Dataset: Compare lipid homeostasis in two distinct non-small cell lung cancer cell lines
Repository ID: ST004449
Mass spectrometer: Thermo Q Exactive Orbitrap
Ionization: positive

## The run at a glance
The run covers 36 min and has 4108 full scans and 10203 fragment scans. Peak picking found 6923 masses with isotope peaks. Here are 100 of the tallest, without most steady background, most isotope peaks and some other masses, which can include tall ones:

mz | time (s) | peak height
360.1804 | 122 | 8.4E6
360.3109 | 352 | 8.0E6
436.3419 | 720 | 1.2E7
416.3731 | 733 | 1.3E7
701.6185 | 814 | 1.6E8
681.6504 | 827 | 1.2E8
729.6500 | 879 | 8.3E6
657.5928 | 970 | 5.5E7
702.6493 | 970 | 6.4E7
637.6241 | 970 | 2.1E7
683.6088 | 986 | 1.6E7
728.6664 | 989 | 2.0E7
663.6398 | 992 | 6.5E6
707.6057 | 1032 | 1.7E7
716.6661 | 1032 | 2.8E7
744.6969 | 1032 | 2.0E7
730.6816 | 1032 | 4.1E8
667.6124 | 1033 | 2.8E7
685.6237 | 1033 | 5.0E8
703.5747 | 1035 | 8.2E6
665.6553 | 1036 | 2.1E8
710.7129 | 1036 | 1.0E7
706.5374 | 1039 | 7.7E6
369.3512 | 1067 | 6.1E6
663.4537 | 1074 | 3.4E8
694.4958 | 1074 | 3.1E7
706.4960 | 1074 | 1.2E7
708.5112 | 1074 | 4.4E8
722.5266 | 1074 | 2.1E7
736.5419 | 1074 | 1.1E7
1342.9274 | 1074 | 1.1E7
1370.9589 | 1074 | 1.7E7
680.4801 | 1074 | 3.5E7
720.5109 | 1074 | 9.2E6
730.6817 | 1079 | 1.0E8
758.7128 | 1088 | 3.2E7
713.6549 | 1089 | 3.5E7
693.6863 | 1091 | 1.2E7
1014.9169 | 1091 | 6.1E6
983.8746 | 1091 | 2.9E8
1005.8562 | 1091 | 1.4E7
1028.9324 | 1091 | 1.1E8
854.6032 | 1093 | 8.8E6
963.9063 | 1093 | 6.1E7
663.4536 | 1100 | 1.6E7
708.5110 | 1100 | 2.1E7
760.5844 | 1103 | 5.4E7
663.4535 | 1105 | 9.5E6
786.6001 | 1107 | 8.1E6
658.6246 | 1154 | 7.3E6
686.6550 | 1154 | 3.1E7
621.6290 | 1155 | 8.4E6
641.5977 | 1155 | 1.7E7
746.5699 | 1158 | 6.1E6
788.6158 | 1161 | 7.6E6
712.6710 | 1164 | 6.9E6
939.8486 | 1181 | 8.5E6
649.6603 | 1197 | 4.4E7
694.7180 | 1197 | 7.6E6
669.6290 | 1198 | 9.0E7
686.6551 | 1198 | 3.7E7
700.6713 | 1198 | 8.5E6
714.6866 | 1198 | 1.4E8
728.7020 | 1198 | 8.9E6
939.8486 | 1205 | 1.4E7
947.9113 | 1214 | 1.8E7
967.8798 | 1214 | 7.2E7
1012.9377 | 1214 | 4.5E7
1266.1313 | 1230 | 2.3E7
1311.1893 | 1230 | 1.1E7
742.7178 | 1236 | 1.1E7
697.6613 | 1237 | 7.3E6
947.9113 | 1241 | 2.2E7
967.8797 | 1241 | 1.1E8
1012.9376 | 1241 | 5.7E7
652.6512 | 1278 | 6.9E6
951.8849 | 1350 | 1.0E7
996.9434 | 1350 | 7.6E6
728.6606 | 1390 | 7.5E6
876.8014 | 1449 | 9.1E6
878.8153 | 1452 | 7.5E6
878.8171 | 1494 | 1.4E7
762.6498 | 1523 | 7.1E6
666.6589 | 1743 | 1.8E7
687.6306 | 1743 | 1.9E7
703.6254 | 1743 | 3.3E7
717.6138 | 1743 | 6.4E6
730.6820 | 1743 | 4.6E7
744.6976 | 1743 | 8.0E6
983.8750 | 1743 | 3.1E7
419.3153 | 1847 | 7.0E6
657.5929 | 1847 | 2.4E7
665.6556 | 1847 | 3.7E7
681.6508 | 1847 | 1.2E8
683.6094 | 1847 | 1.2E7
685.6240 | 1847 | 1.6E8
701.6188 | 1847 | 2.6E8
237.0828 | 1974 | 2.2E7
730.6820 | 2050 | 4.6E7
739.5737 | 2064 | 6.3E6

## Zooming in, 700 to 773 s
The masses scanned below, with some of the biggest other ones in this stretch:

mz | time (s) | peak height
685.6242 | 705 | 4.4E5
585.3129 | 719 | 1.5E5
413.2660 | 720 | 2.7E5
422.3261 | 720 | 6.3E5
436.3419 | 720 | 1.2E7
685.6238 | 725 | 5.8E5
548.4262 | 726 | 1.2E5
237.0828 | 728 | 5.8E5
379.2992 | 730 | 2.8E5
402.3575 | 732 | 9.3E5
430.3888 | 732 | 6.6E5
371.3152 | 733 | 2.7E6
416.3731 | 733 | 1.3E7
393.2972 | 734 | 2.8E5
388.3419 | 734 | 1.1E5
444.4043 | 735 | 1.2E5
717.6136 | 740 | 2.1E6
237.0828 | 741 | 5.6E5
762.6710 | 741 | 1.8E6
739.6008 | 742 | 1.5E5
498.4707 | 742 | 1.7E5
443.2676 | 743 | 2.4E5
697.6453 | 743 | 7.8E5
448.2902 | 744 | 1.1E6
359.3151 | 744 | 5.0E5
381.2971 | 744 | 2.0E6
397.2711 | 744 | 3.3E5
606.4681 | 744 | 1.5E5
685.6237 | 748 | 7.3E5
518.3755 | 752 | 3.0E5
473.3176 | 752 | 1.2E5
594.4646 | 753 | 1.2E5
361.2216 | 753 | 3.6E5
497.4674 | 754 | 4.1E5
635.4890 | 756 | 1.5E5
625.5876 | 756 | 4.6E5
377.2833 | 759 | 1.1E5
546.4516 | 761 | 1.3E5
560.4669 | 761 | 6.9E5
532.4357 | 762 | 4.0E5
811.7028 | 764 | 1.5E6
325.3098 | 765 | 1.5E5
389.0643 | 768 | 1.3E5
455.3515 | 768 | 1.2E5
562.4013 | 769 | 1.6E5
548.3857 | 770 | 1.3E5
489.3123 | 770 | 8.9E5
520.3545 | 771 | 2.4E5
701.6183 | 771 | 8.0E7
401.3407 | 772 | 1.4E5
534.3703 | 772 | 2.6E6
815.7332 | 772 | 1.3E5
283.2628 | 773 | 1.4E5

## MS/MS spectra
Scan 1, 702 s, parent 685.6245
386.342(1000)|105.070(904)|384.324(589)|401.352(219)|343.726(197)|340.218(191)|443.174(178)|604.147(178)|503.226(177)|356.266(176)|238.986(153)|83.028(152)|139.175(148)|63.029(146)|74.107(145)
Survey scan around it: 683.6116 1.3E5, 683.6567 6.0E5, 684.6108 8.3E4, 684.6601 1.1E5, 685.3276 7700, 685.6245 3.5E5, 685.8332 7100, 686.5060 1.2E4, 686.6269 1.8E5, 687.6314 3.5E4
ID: Ion C44H81N2O3+, likely [M+H]+ of C44H80N2O3; structure open. A better scan would help confirm this. Estimated probability 0.78.
Peak assignments:
  m/z 105.070 C8H9+
  m/z 384.324 C26H42NO+
  m/z 386.342 C26H44NO+
  m/z 401.352 C26H45N2O+
Possible structures for C44H80N2O3 [M+H]+ (probability):
  22% CCCCCCCCCCCCCCCCCC(=O)NCc1cccc(CNC(=O)CCCCCCCCCCC(O)CCCCCC)c1
  78% other

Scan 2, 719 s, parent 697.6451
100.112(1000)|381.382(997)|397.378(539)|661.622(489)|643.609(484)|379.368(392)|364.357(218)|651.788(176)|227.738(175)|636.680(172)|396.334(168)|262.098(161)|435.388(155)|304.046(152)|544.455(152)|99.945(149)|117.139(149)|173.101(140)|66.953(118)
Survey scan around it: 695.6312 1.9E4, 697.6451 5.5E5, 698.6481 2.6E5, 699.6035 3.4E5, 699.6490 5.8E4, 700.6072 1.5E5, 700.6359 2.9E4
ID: Ion C42H85N2O5+, likely [M+H]+ of C42H84N2O5; structure open. Estimated probability 0.78.
Peak assignments:
  m/z 100.112 C6H14N+
  m/z 117.139 C6H17N2+
  m/z 364.357 C24H46NO+
  m/z 379.368 C24H47N2O+
  m/z 381.382 C24H49N2O+
  m/z 397.378 C24H49N2O2+
  m/z 661.622 C42H81N2O3+
Possible structures for C42H84N2O5 [M+H]+ (probability):
  16% CCCCCCC(O)CCCCCCCCCCC(=O)NCCCCCCNC(=O)CCCCCCCCCCC(O)CCCCCCO (in silico)
  84% other

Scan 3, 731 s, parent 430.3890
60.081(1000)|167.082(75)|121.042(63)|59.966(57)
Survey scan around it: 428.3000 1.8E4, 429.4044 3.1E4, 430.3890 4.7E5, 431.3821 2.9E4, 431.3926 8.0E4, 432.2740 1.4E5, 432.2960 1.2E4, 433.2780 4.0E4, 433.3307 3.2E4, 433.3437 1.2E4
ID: Tentative composition C25H52NO4+. Estimated probability 0.68.
Peak assignments:
  m/z 60.081 C3H10N+

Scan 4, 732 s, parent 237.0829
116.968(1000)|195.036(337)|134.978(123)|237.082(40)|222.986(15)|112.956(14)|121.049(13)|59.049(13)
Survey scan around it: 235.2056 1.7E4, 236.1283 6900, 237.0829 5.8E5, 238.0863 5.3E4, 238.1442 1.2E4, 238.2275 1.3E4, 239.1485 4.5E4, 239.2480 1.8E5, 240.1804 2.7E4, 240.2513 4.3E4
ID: Reads as inorganic or metal-containing ion. Estimated probability 0.93.

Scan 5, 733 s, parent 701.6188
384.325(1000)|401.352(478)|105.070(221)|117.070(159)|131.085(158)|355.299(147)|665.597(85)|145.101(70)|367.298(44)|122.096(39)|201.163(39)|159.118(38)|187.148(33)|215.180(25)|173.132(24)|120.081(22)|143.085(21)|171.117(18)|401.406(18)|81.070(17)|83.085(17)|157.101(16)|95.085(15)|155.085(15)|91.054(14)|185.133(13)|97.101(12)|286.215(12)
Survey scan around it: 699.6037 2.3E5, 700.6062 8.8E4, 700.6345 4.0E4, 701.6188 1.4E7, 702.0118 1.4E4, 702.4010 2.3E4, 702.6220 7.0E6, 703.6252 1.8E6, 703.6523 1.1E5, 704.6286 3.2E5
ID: [M+H]+ of C44H80N2O4; a weak lead is CCCCCCC(O)CCCCCCCCCCC(=O)NCc1cccc(CNC(=O)CCCCCCCCCCC(O)CCCCCC)c1 or something close to it. Estimated probability 0.54.
Peak assignments:
  m/z 105.070 C8H9+
  m/z 117.070 C9H9+
  m/z 131.085 C10H11+
  m/z 145.101 C11H13+
  m/z 355.299 C25H39O+
  m/z 367.298 C26H39O+
  m/z 384.325 C26H42NO+
  m/z 401.352 C26H45N2O+
  m/z 665.597 C44H77N2O2+

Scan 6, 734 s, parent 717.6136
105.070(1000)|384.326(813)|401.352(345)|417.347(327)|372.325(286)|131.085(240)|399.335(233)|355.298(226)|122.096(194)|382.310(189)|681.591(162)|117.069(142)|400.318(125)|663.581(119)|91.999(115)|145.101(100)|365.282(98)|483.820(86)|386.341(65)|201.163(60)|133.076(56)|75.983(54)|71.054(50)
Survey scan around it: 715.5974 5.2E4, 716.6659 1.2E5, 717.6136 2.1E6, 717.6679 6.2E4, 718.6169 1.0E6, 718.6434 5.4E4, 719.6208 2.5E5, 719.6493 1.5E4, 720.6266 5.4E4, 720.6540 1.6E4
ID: Formula candidates: C44H81N2O5+ 0.19. Neutral losses: 2 H2O to 681.591, 3 H2O to 663.581. Small ions: 145.101 C11H13+, 131.085 C10H11+, 122.096 C8H12N+, 117.069 C9H9+, 105.070 C8H9+.

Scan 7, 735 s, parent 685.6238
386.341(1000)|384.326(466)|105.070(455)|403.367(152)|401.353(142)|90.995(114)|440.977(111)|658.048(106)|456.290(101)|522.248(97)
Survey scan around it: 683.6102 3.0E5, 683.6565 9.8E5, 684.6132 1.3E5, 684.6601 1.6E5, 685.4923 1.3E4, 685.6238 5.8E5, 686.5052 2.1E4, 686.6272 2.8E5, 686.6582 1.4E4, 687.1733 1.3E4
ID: Ion C44H81N2O3+, likely [M+H]+ of C44H80N2O3; structure open. Estimated probability 0.80. Likely class: Fatty Acyls.
Peak assignments:
  m/z 105.070 C8H9+
  m/z 384.326 C26H42NO+
  m/z 386.341 C26H44NO+
  m/z 401.353 C26H45N2O+
  m/z 403.367 C26H47N2O+

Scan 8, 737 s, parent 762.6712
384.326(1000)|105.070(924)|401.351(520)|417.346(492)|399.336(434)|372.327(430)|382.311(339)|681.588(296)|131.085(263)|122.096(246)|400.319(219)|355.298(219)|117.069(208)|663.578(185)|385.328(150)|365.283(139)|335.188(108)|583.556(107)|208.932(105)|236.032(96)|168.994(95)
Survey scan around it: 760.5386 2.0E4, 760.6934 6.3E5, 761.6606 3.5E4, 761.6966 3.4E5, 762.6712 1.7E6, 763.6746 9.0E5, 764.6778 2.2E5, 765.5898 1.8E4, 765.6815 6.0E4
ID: Small ions: 131.085 C10H11+, 122.096 C8H12N+, 117.069 C9H9+, 105.070 C8H9+.

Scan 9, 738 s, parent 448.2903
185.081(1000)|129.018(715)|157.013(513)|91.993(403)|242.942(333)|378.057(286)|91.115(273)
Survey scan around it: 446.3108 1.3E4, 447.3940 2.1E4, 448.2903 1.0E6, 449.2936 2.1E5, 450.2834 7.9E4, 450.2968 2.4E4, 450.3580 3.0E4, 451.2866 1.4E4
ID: Tentative composition C22H42NO8+. A better scan would help confirm this. Estimated probability 0.79.
Peak assignments:
  m/z 129.018 C5H5O4+
  m/z 157.013 C6H5O5+
  m/z 185.081 C9H13O4+
Possible structures for C22H38O8 [M+NH4]+ (probability):
  9% 2-(2-hexadecanoyloxy-2-oxoethyl)-2-hydroxybutanedioic acid, CCCCCCCCCCCCCCCC(=O)OC(=O)CC(O)(CC(=O)O)C(=O)O
  4% 2-(2-acetyloxy-2-oxoethyl)-2-tetradecoxybutanedioic acid, CCCCCCCCCCCCCCOC(CC(=O)O)(CC(=O)OC(C)=O)C(=O)O
  3% 2-acetyloxy-2-(2-oxo-2-tetradecoxyethyl)butanedioic acid, CCCCCCCCCCCCCCOC(=O)CC(CC(=O)O)(OC(C)=O)C(=O)O
  84% other

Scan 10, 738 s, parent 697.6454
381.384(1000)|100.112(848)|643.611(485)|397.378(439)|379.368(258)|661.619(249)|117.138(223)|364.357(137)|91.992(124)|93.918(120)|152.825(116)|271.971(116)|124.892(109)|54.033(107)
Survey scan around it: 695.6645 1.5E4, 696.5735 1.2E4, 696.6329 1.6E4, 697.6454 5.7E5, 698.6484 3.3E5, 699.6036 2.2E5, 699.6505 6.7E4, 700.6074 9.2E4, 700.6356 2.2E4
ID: Ion C42H85N2O5+, likely [M+H]+ of C42H84N2O5; structure open. Estimated probability 0.79.
Peak assignments:
  m/z 54.033 C3H4N+
  m/z 100.112 C6H14N+
  m/z 117.138 C6H17N2+
  m/z 364.357 C24H46NO+
  m/z 379.368 C24H47N2O+
  m/z 381.384 C24H49N2O+
  m/z 397.378 C24H49N2O2+
  m/z 643.611 C42H79N2O2+
Possible structures for C42H84N2O5 [M+H]+ (probability):
  16% CCCCCCC(O)CCCCCCCCCCC(=O)NCCCCCCNC(=O)CCCCCCCCCCC(O)CCCCCCO (in silico)
  84% other

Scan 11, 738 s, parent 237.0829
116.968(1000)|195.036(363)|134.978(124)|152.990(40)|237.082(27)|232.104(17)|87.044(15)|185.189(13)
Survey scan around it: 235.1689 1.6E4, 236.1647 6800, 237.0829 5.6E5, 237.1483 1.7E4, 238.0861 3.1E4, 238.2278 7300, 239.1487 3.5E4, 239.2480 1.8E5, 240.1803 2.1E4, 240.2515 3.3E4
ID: Reads as inorganic or metal-containing ion. Estimated probability 0.93.

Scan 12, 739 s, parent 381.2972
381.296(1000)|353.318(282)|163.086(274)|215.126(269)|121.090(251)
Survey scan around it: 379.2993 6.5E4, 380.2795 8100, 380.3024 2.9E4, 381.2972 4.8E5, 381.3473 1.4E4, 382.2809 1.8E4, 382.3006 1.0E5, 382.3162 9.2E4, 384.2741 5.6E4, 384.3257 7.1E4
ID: Ion formula C21H42NaO4+; adduct and structure open. This ion alone may not settle the call.

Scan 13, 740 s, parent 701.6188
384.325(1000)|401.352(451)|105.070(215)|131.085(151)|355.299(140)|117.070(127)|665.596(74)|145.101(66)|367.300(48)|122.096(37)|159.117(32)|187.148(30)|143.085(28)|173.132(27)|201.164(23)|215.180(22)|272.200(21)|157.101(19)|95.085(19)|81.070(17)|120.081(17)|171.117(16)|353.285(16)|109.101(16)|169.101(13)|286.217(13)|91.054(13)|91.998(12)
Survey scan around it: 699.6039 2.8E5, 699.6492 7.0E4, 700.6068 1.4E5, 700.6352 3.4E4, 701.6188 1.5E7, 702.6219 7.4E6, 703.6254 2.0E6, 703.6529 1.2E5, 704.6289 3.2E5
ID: [M+H]+ of C44H80N2O4; a weak lead is CCCCCCC(O)CCCCCCCCCCC(=O)NCc1cccc(CNC(=O)CCCCCCCCCCC(O)CCCCCC)c1 or something close to it. Estimated probability 0.54. Likely class: Fatty Acyls.
Peak assignments:
  m/z 105.070 C8H9+
  m/z 117.070 C9H9+
  m/z 131.085 C10H11+
  m/z 145.101 C11H13+
  m/z 355.299 C25H39O+
  m/z 367.300 C26H39O+
  m/z 384.325 C26H42NO+
  m/z 401.352 C26H45N2O+
  m/z 665.596 C44H77N2O2+

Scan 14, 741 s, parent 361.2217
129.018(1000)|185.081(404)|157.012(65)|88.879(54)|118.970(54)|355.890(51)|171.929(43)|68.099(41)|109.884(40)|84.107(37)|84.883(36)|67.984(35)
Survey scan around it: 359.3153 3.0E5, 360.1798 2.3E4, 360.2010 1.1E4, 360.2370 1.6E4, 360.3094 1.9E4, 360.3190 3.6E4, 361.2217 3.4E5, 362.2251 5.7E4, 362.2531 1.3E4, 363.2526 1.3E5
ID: [M+H]+ of C18H32O7; probably Tributyl citrate, CCCCOC(=O)CC(O)(CC(=O)OCCCC)C(=O)OCCCC or a near isomer. Estimated probability 0.89.
Peak assignments:
  m/z 129.018 C5H5O4+
  m/z 157.012 C6H5O5+
  m/z 185.081 C9H13O4+
Possible structures for C18H32O7 [M+H]+ (probability):
  40% Tributyl citrate, CCCCOC(=O)CC(O)(CC(=O)OCCCC)C(=O)OCCCC
  5% tris(2-methylpropyl) 2-hydroxypropane-1,2,3-tricarboxylate, CC(C)COC(=O)CC(O)(CC(=O)OCC(C)C)C(=O)OCC(C)C
  55% other

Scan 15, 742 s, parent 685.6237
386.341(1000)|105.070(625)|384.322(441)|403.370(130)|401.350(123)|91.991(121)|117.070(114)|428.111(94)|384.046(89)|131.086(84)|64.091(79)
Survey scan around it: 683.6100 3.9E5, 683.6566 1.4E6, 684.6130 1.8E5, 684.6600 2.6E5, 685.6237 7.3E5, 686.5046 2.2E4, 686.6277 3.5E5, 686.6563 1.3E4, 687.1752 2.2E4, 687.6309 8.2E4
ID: Ion C44H81N2O3+, likely [M+H]+ of C44H80N2O3; structure open. Estimated probability 0.82.
Peak assignments:
  m/z 105.070 C8H9+
  m/z 117.070 C9H9+
  m/z 131.086 C10H11+
  m/z 386.341 C26H44NO+
  m/z 401.350 C26H45N2O+
  m/z 403.370 C26H47N2O+

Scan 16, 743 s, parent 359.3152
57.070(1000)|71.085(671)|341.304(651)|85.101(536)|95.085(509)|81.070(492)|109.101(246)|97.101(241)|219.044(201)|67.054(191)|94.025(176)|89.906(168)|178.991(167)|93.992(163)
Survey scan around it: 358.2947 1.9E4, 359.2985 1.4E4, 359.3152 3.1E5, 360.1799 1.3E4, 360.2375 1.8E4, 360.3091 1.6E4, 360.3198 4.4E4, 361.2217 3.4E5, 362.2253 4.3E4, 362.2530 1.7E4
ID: Elutes with scan 12, and the two masses fit one molecule, C21H42O4, as [M+Na]+ there and [M+H]+ here. [M+H]+ of C21H42O4. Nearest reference: MG 18:0; the fit is partial.
Peak assignments:
  m/z 57.070 C4H9+
  m/z 67.054 C5H7+
  m/z 71.085 C5H11+
  m/z 81.070 C6H9+
  m/z 85.101 C6H13+
  m/z 95.085 C7H11+
  m/z 97.101 C7H13+
  m/z 109.101 C8H13+
  m/z 341.304 C21H41O3+

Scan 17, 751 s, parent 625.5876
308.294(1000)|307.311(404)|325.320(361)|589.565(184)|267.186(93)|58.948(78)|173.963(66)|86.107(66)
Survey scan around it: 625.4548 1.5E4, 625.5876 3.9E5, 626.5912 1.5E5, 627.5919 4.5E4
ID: [M+H]+ of C38H76N2O4; a weak lead is CCCCCCC(O)CCCCCCCCCCC(=O)NCCNC(=O)CCCCCCCCCCC(O)CCCCCC or something close to it. Estimated probability 0.54. Likely class: Fatty Acyls.
Peak assignments:
  m/z 307.311 C20H39N2+
  m/z 308.294 C20H38NO+
  m/z 325.320 C20H41N2O+
  m/z 589.565 C38H73N2O2+

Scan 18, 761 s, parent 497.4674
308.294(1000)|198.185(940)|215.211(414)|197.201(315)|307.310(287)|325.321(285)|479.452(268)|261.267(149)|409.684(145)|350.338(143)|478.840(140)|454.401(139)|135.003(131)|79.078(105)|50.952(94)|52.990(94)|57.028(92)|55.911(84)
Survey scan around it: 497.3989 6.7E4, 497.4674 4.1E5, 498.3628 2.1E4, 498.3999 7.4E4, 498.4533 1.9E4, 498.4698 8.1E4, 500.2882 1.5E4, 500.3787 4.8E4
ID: Formula candidates: C30H61N2O3+ 0.28.

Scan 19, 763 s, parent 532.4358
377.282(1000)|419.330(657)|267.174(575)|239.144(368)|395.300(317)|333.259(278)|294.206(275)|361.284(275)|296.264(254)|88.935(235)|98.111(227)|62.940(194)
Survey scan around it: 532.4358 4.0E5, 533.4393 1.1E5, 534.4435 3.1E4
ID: Formula candidates: C33H58NO4+ 0.54. Assuming C33H58NO4+: assigned ions: 419.330 C30H43O+, 294.206 C17H28NO3+, 267.174 C19H23O+, 239.144 C17H19O+.

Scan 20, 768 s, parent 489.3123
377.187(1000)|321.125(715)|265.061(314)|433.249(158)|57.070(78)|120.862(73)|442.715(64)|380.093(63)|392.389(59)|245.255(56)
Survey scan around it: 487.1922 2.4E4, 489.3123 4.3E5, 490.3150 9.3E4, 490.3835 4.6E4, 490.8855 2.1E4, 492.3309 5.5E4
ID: Ion C29H46O4P+, likely [M+H]+ of C29H45O4P; structure open. Estimated probability 0.94. Likely class: Organic phosphoric acids and derivatives.
Peak assignments:
  m/z 57.070 C4H9+
  m/z 265.061 C13H14O4P+
  m/z 321.125 C17H22O4P+
  m/z 377.187 C21H30O4P+
  m/z 433.249 C25H38O4P+

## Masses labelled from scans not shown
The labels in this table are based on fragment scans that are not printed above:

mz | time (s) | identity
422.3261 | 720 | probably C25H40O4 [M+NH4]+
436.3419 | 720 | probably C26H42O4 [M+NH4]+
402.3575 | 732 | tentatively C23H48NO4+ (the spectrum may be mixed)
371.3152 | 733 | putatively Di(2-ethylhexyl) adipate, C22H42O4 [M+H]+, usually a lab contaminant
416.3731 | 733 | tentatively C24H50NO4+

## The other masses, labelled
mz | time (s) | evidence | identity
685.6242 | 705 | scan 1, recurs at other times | probably C44H80N2O3 [M+H]+ (perhaps background, or a peak's tail)
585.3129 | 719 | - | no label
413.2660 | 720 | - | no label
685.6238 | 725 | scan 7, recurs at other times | probably C44H80N2O3 [M+H]+ (perhaps background, or a peak's tail)
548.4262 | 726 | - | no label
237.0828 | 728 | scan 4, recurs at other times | probably an inorganic or metal-containing ion (perhaps background, or a peak's tail)
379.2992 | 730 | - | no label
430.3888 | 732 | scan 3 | tentatively C25H52NO4+
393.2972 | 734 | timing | probably [M+Na]+ of the molecule that gives 371.3152 (putatively Di(2-ethylhexyl) adipate), usually a lab contaminant
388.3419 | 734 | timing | probably [M+NH4]+ of the molecule that gives 371.3152 (putatively Di(2-ethylhexyl) adipate), usually a lab contaminant
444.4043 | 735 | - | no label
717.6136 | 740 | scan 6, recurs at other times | no label (perhaps background, or a peak's tail)
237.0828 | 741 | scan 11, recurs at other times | probably an inorganic or metal-containing ion (perhaps background, or a peak's tail)
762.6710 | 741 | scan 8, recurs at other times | no label (perhaps background, or a peak's tail)
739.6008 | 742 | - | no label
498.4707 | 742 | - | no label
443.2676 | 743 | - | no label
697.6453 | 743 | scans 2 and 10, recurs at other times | probably C42H84N2O5 [M+H]+ (perhaps background, or a peak's tail)
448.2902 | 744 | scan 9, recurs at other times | tentatively C22H42NO8+ (perhaps background, or a peak's tail)
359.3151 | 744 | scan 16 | tentatively MG 18:0 or an isomer, C21H42O4 [M+H]+
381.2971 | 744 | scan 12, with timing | probably [M+Na]+ of the molecule that gives 359.3151 (tentatively MG 18:0 or an isomer)
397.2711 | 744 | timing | probably [M+K]+ of the molecule that gives 359.3151 (tentatively MG 18:0 or an isomer)
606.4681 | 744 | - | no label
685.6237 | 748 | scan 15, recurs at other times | probably C44H80N2O3 [M+H]+ (perhaps background, or a peak's tail)
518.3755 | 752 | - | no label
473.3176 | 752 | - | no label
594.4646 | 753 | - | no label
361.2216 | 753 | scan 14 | likely Tributyl citrate or an isomer, C18H32O7 [M+H]+, usually a lab contaminant
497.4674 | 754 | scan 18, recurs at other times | no label (perhaps background, or a peak's tail)
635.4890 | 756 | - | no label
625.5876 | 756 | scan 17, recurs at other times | tentatively CCCCCCC(O)CCCCCCCCCCC(=O)NCCNC(=O)CCCCCCCCCCC(O)CCCCCC or an isomer, C38H76N2O4 [M+H]+, usually a lab contaminant (perhaps background, or a peak's tail)
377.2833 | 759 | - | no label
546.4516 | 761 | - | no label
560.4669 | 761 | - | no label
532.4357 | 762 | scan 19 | no label
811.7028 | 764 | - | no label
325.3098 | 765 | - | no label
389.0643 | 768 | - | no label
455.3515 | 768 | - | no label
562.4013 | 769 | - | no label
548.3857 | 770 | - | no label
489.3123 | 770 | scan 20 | probably C29H45O4P [M+H]+
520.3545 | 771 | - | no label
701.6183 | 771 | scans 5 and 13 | tentatively CCCCCCC(O)CCCCCCCCCCC(=O)NCc1cccc(CNC(=O)CCCCCCCCCCC(O)CCCCCC)c1 or an isomer, C44H80N2O4 [M+H]+, usually a lab contaminant
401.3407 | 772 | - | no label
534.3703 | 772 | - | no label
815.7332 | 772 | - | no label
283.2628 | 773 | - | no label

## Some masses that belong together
- At 733 s, 3 masses probably come from one molecule, putatively Di(2-ethylhexyl) adipate (C22H42O4), usually a lab contaminant: 371.3152 [M+H]+, 393.2972 [M+Na]+ and 388.3419 [M+NH4]+.
- At 744 s, 3 masses probably come from one molecule, tentatively MG 18:0 or an isomer (C21H42O4): 359.3151 [M+H]+, 381.2971 [M+Na]+ and 397.2711 [M+K]+.